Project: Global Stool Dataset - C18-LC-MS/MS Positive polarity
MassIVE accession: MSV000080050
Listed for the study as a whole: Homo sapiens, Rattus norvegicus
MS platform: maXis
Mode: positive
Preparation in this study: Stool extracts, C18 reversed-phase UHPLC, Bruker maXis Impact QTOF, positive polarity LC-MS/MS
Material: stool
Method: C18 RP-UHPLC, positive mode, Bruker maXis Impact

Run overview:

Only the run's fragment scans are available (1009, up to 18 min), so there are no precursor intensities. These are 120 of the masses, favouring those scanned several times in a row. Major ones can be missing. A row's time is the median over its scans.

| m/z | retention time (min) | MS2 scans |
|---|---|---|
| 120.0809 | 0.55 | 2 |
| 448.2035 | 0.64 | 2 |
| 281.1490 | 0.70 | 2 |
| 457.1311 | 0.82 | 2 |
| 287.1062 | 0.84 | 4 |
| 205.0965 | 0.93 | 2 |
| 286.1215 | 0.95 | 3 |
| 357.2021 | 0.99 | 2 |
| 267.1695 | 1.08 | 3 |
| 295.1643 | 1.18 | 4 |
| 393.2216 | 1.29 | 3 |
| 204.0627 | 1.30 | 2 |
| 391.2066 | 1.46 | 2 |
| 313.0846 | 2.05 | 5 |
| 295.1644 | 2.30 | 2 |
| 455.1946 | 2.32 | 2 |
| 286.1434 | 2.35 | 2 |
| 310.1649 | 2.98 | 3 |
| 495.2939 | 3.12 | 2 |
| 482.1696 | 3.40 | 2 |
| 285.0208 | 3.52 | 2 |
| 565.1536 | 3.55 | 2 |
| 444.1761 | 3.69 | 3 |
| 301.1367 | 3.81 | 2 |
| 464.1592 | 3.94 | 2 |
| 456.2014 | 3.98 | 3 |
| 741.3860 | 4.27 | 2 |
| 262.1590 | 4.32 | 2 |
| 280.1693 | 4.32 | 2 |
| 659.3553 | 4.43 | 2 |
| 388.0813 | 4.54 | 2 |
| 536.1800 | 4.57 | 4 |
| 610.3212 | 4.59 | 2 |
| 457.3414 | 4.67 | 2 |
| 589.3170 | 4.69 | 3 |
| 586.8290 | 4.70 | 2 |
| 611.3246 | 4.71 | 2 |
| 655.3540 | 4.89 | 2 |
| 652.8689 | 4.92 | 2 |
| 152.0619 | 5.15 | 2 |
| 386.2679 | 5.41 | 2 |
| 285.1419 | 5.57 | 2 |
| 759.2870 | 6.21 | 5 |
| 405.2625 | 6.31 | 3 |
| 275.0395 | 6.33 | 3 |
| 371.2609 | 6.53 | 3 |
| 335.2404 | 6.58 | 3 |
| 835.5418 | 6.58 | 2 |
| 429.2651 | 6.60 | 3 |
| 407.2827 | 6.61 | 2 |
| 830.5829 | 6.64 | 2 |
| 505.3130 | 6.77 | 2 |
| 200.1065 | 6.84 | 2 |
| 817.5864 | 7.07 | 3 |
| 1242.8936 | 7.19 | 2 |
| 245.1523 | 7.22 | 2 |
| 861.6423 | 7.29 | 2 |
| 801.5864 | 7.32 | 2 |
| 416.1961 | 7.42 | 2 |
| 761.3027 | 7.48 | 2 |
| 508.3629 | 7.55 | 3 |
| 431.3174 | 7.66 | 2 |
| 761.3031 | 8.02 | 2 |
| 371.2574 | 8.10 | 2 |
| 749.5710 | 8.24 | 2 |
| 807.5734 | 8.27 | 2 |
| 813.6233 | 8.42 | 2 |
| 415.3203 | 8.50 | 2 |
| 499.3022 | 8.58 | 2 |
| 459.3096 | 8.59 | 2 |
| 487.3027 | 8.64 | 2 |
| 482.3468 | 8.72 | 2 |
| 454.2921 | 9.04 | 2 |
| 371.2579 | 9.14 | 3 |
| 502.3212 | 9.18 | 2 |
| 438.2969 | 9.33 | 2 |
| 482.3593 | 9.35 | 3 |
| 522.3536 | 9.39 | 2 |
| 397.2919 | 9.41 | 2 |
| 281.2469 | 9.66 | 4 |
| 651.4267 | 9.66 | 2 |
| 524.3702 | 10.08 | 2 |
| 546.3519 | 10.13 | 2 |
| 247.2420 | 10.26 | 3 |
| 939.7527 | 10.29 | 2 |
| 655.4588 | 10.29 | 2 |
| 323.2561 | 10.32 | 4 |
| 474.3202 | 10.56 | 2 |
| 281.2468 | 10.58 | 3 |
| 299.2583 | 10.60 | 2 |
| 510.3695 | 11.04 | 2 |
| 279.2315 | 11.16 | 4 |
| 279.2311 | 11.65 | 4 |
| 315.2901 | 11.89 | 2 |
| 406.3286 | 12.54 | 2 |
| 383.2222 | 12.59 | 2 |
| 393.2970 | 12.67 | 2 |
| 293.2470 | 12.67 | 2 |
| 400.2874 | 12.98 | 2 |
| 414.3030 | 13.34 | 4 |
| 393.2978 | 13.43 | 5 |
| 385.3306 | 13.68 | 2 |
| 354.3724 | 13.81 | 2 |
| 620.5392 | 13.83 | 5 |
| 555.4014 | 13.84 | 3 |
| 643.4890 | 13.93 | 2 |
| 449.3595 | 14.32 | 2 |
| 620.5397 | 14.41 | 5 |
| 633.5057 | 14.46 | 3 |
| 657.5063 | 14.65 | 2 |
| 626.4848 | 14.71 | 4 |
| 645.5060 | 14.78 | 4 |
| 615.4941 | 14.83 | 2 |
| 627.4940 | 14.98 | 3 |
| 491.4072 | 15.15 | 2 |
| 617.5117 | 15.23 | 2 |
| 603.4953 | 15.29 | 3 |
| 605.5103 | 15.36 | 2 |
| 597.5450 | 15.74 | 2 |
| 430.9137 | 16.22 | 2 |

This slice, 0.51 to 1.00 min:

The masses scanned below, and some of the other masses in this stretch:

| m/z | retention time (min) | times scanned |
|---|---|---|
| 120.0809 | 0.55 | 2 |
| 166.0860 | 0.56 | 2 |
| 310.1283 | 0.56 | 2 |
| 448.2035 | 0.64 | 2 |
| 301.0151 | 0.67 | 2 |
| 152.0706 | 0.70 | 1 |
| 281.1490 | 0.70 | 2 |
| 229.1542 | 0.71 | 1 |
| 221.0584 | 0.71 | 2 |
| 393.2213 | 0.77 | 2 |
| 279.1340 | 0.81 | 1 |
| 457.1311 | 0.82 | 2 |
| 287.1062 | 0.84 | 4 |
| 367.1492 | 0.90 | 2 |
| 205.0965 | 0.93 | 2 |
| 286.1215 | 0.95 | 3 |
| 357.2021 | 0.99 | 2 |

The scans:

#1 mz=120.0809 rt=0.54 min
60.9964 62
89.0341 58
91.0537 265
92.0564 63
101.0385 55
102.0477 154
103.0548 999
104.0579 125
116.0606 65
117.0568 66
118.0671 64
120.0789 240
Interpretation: The ion is C8H10N+. Estimated probability 1.00.
Peaks: 103.0548: C8H7+ loss of NH3; 91.0537: C7H7+ loss of CH3N

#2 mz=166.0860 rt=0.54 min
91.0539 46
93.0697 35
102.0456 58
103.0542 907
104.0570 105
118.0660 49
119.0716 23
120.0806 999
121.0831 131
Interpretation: Tentatively Phenylalanine, NC(Cc1ccccc1)C(=O)O (C9H11NO2, [M+H]+). Estimated probability 0.66.
Ranked candidates for C9H11NO2 [M+H]+: Phenylalanine, NC(Cc1ccccc1)C(=O)O, p=66%; other, p=34%
Peaks: 120.0806: C8H10N+ loss of CH2O2; 103.0542: C8H7+ loss of CH5NO2; 91.0539: C7H7+ loss of C2H5NO2

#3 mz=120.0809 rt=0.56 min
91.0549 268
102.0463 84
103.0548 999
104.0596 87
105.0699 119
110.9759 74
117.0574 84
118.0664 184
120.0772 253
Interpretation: The ion is C8H10N+. Estimated probability 1.00.
Peaks: 103.0548: C8H7+ loss of NH3; 91.0549: C7H7+ loss of CH3N

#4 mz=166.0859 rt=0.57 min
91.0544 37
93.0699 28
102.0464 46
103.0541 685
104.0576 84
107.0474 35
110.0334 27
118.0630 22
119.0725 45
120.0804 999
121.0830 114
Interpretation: [M+H]+ of Phenylalanine (C9H11NO2); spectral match. NC(Cc1ccccc1)C(=O)O.
Peaks: 120.0804: C8H10N+ phenylalanine immonium; 103.0541: C8H7+ loss of CH5NO2; 93.0699: C7H9+ loss of C2H3NO2; 91.0544: C7H7+ benzyl/tropylium

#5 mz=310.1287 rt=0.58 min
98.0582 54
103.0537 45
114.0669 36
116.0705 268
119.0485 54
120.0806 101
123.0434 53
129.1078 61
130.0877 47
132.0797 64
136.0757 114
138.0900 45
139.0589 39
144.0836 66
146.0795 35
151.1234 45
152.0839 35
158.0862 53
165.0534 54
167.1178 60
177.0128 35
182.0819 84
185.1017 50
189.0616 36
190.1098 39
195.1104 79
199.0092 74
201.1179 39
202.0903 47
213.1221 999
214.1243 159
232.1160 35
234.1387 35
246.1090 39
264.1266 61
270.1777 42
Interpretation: The ion is C15H20NO6+. This scan alone may not settle the call. Much of the strong signal is not assigned to this ion.

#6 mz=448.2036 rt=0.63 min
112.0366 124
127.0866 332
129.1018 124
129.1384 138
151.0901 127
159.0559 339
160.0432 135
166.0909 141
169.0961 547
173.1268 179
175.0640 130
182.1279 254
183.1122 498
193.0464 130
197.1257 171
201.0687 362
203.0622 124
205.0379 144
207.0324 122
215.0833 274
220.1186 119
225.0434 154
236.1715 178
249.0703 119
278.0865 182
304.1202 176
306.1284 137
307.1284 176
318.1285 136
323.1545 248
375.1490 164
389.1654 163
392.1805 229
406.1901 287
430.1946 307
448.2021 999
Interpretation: Small ions: 129.1384 C7H17N2+, 127.0866 C6H11N2O+.

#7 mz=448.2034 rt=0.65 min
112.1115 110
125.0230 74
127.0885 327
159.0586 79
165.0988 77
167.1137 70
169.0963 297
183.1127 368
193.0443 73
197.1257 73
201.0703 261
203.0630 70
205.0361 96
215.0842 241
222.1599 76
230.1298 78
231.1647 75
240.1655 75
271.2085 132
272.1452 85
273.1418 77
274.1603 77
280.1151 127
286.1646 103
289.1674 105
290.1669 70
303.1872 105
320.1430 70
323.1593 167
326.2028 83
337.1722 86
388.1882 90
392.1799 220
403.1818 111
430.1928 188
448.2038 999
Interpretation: Losses from the precursor: H2O to 430.1928, CH3NO to 403.1818. Small ions: 112.1115 C7H14N+.

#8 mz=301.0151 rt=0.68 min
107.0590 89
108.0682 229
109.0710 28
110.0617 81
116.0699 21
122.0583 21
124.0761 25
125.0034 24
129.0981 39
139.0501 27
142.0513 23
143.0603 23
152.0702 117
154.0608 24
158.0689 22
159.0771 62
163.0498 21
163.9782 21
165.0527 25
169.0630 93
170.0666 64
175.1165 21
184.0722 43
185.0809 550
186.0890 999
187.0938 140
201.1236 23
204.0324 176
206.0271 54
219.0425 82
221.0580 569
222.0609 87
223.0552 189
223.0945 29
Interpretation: Losses from the precursor: SO3 to 221.0580. Ranked ion formulas (unconfirmed): C10H10ClN4O3S+, score 0.17.

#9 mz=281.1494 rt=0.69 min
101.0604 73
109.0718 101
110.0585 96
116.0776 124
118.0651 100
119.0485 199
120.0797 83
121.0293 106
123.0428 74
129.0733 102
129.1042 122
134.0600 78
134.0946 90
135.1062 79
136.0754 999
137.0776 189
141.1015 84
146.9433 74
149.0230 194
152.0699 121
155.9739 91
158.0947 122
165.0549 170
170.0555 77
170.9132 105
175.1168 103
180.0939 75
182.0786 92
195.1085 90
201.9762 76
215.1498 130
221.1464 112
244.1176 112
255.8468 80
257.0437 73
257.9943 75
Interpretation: C14H21N2O4+; most likely C14H20N2O4 as [M+H]+. No structure assigned. Estimated probability 0.83.
Ranked candidates: 2-(4-aminopentanoylamino)-3-(4-hydroxyphenyl)propanoic acid, CC(N)CCC(=O)NC(Cc1ccc(O)cc1)C(=O)O as [M+H]+, p=5%; CCC=CC(=O)NC(Cc1ccc(O)cc1)C(=O)O as [M+NH4]+, p=3%; 2-(3-aminopentanoylamino)-3-(4-hydroxyphenyl)propanoic acid, CCC(N)CC(=O)NC(Cc1ccc(O)cc1)C(=O)O as [M+H]+, p=3%; other, p=89%
Peaks: 165.0549: C9H9O3+; 152.0699: C8H10NO2+; 149.0230: C8H5O3+; 141.1015: C7H13N2O+; 136.0754: C8H10NO+; 134.0600: C8H8NO+; 123.0428: C7H7O2+; 120.0797: C8H10N+; 119.0485: C8H7O+; 118.0651: C8H8N+; 101.0604: C5H9O2+

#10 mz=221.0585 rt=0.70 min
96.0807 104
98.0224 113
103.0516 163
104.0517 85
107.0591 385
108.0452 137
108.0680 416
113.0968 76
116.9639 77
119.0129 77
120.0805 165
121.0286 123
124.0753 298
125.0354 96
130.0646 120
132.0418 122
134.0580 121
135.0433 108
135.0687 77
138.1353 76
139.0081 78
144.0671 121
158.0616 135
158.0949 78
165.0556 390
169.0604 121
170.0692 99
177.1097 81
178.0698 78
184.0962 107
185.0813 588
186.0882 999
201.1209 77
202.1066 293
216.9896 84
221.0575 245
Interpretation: Best ion formula, uncertain: C10H10ClN4+. This scan alone may not settle the call.

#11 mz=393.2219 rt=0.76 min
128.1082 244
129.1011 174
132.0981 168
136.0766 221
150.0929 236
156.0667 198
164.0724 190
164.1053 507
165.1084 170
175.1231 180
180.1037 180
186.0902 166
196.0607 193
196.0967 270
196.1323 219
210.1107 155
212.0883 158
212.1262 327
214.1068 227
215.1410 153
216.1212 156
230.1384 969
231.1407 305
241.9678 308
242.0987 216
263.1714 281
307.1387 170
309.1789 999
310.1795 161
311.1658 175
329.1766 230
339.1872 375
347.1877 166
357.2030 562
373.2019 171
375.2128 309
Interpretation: Best ion formula, uncertain: C17H33N2O8+. Estimated probability 0.52.
Peaks: 375.2128: C17H31N2O7+ loss of H2O; 357.2030: C17H29N2O6+ loss of 2 H2O; 309.1789: C16H25N2O4+; 307.1387: C13H23O8+ loss of C4H10N2; 230.1384: C11H20NO4+; 216.1212: C10H18NO4+; 214.1068: C10H16NO4+; 212.1262: C11H18NO3+; 210.1107: C11H16NO3+; 196.1323: C11H18NO2+; 196.0967: C10H14NO3+; 196.0607: C9H10NO4+; 186.0902: C12H12NO+; 175.1231: C11H15N2+; 129.1011: C6H13N2O+

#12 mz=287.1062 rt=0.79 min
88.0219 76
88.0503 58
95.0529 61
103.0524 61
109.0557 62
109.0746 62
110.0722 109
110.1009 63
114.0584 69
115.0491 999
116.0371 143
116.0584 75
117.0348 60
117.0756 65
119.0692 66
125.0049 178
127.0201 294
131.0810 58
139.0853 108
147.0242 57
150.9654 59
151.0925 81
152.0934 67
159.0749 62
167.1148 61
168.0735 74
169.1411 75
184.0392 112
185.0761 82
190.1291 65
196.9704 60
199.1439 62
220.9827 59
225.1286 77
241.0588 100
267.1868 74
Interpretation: Small ions: 131.0810 C5H11N2O2+, 119.0692 C5H11O3+, 115.0491 C4H7N2O2+.

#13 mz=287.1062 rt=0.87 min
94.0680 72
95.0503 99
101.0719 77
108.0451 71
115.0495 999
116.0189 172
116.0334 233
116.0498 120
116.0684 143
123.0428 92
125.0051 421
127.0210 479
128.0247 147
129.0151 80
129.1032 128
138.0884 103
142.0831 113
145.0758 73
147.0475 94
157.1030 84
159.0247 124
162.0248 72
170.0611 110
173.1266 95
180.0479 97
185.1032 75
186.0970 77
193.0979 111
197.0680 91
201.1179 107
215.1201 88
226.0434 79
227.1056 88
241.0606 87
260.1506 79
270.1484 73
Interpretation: Small ions: 145.0758 C9H9N2+, 116.0498 C8H6N+, 116.0334 C4H6NO3+, 115.0495 C4H7N2O2+, 108.0451 C6H6NO+.

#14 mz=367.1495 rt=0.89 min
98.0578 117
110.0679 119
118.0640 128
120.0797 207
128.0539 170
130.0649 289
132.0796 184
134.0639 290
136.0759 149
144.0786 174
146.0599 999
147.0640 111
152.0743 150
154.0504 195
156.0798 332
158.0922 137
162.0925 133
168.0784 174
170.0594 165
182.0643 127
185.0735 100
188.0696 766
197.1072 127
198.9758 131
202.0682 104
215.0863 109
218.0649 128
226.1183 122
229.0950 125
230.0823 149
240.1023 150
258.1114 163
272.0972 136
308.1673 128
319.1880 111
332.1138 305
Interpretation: Tentatively 1-beta-D-Glucopyranosyl-L-tryptophan, NC(Cc1cn(C2OC(CO)C(O)C(O)C2O)c2ccccc12)C(=O)O or a related isomer (C17H22N2O7, [M+H]+). Estimated probability 0.61.
Ranked candidates for C17H22N2O7 [M+H]+: 1-beta-D-Glucopyranosyl-L-tryptophan, NC(Cc1cn(C2OC(CO)C(O)C(O)C2O)c2ccccc12)C(=O)O, p=47%; other, p=53%
Peaks: 332.1138: C17H18NO6+ loss of H2O + NH3; 258.1114: C15H16NO3+; 240.1023: C15H14NO2+; 230.0823: C16H10N2+•; 229.0950: C10H15NO5+•; 226.1183: C12H18O4+•; 218.0649: C8H12NO6+; 215.0863: C5H15N2O7+; 197.1072: C13H13N2+; 188.0696: C11H10NO2+; 182.0643: C5H12NO6+; 170.0594: C11H8NO+; 168.0784: C9H12O3+•; 156.0798: C11H10N+; 154.0504: C7H8NO3+; 146.0599: C9H8NO+; 136.0759: C8H10NO+; 132.0796: C9H10N+; 130.0649: C9H8N+; 120.0797: C8H10N+; 118.0640: C8H8N+

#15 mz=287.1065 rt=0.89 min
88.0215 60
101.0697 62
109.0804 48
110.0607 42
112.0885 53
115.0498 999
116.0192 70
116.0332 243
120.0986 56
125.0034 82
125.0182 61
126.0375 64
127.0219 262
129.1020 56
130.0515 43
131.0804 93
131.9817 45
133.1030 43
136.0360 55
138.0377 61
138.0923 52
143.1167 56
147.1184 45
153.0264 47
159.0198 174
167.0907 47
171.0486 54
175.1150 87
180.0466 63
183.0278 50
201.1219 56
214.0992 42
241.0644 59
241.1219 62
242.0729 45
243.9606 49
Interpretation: Small ions: 131.0804 C5H11N2O2+, 116.0332 C4H6NO3+, 115.0498 C4H7N2O2+, 101.0697 C4H9N2O+.

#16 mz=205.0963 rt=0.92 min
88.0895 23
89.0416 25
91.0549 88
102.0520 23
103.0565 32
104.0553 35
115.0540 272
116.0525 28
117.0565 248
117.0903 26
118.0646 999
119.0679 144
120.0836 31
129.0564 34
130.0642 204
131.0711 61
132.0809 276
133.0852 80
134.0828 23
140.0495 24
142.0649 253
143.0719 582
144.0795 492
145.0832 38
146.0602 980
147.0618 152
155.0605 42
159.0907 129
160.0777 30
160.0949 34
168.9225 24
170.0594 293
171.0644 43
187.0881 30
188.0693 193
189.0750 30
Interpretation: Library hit: Tryptophan; C11H12N2O2; [M+H]+; c1[nH]c2ccccc2c1CC(N)C(=O)O. Stereochemistry is not determined.
Peaks: 188.0693: C11H10NO2+ loss of NH3; 170.0594: C11H8NO+ loss of H2O + NH3; 159.0907: C10H11N2+ tryptophan immonium; 146.0602: C9H8NO+ loss of C2H5NO; 144.0795: C10H10N+ loss of CH3NO2; 143.0719: C10H9N+•; 142.0649: C10H8N+ loss of CH5NO2; 132.0809: C9H10N+ loss of C2H3NO2; 130.0642: C9H8N+ indolylmethyl (quinolinium); 118.0646: C8H8N+ loss of C3H5NO2; 117.0565: C8H7N+•; 115.0540: C9H7+ loss of C2H6N2O2; 91.0549: C7H7+

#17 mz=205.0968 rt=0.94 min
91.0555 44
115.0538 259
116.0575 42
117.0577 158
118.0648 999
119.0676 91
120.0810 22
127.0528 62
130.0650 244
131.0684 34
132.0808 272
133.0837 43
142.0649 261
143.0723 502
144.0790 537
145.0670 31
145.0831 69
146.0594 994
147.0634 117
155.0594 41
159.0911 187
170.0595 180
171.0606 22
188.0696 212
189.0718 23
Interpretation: [M+H]+, C11H12N2O2, O=C(O)C(N)Cc1c[nH]c2ccccc12, Tryptophan [level 2].
Peaks: 188.0696: C11H10NO2+ loss of NH3; 170.0595: C11H8NO+ loss of H2O + NH3; 159.0911: C10H11N2+ tryptophan immonium; 146.0594: C9H8NO+ loss of C2H5NO; 143.0723: C10H9N+•; 142.0649: C10H8N+ loss of CH5NO2; 132.0808: C9H10N+ loss of C2H3NO2; 130.0650: C9H8N+ indolylmethyl (quinolinium); 127.0528: C10H7+ loss of CH6N2O2; 118.0648: C8H8N+ loss of C3H5NO2; 117.0577: C8H7N+•; 115.0538: C9H7+ loss of C2H6N2O2

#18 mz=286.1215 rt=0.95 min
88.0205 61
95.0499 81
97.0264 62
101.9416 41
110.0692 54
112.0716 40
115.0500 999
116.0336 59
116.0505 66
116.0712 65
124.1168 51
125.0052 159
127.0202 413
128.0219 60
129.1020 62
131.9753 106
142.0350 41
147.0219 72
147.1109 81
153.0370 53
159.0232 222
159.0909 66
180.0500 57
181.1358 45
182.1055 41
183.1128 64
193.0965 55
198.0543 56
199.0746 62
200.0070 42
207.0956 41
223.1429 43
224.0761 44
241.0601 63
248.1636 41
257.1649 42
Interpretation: Small ions: 116.0712 C5H10NO2+, 116.0336 C4H6NO3+. Ranked ion formulas (unconfirmed): C12H20N3O3S+, score 0.31.

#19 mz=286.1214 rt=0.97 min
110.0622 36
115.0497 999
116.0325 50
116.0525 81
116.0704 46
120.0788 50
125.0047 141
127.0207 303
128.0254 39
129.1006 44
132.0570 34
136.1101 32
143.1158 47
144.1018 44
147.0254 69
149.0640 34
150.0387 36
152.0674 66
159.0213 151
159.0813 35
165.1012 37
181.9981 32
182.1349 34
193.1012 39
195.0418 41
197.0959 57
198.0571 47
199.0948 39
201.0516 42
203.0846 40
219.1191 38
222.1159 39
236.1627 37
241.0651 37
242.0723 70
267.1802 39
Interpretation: Small ions: 115.0497 C4H7N2O2+. Ranked ion formulas (unconfirmed): C12H20N3O3S+, score 0.45.

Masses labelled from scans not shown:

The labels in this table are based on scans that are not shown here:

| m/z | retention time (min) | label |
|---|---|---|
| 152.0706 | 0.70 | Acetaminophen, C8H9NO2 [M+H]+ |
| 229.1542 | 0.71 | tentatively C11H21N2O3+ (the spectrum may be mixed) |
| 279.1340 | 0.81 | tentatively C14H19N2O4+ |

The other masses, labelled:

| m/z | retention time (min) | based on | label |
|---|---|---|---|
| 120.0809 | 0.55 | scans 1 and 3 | C8H10N+ |
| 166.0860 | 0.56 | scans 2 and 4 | putatively Phenylalanine, C9H11NO2 [M+H]+ |
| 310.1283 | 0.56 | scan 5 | probably C15H20NO6+ (the spectrum may be mixed) |
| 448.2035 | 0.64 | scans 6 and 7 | no label |
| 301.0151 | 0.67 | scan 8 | no label |
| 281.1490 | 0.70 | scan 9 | probably C14H20N2O4 [M+H]+ |
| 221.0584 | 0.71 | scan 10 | tentatively C10H10ClN4+ |
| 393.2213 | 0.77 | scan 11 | tentatively C17H33N2O8+ |
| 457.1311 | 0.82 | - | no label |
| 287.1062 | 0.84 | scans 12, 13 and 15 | no label |
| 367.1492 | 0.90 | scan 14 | tentatively 1-beta-D-Glucopyranosyl-L-tryptophan or an isomer, C17H22N2O7 [M+H]+ |
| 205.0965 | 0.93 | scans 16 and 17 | putatively Tryptophan, C11H12N2O2 [M+H]+ |
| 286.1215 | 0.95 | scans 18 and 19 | no label |
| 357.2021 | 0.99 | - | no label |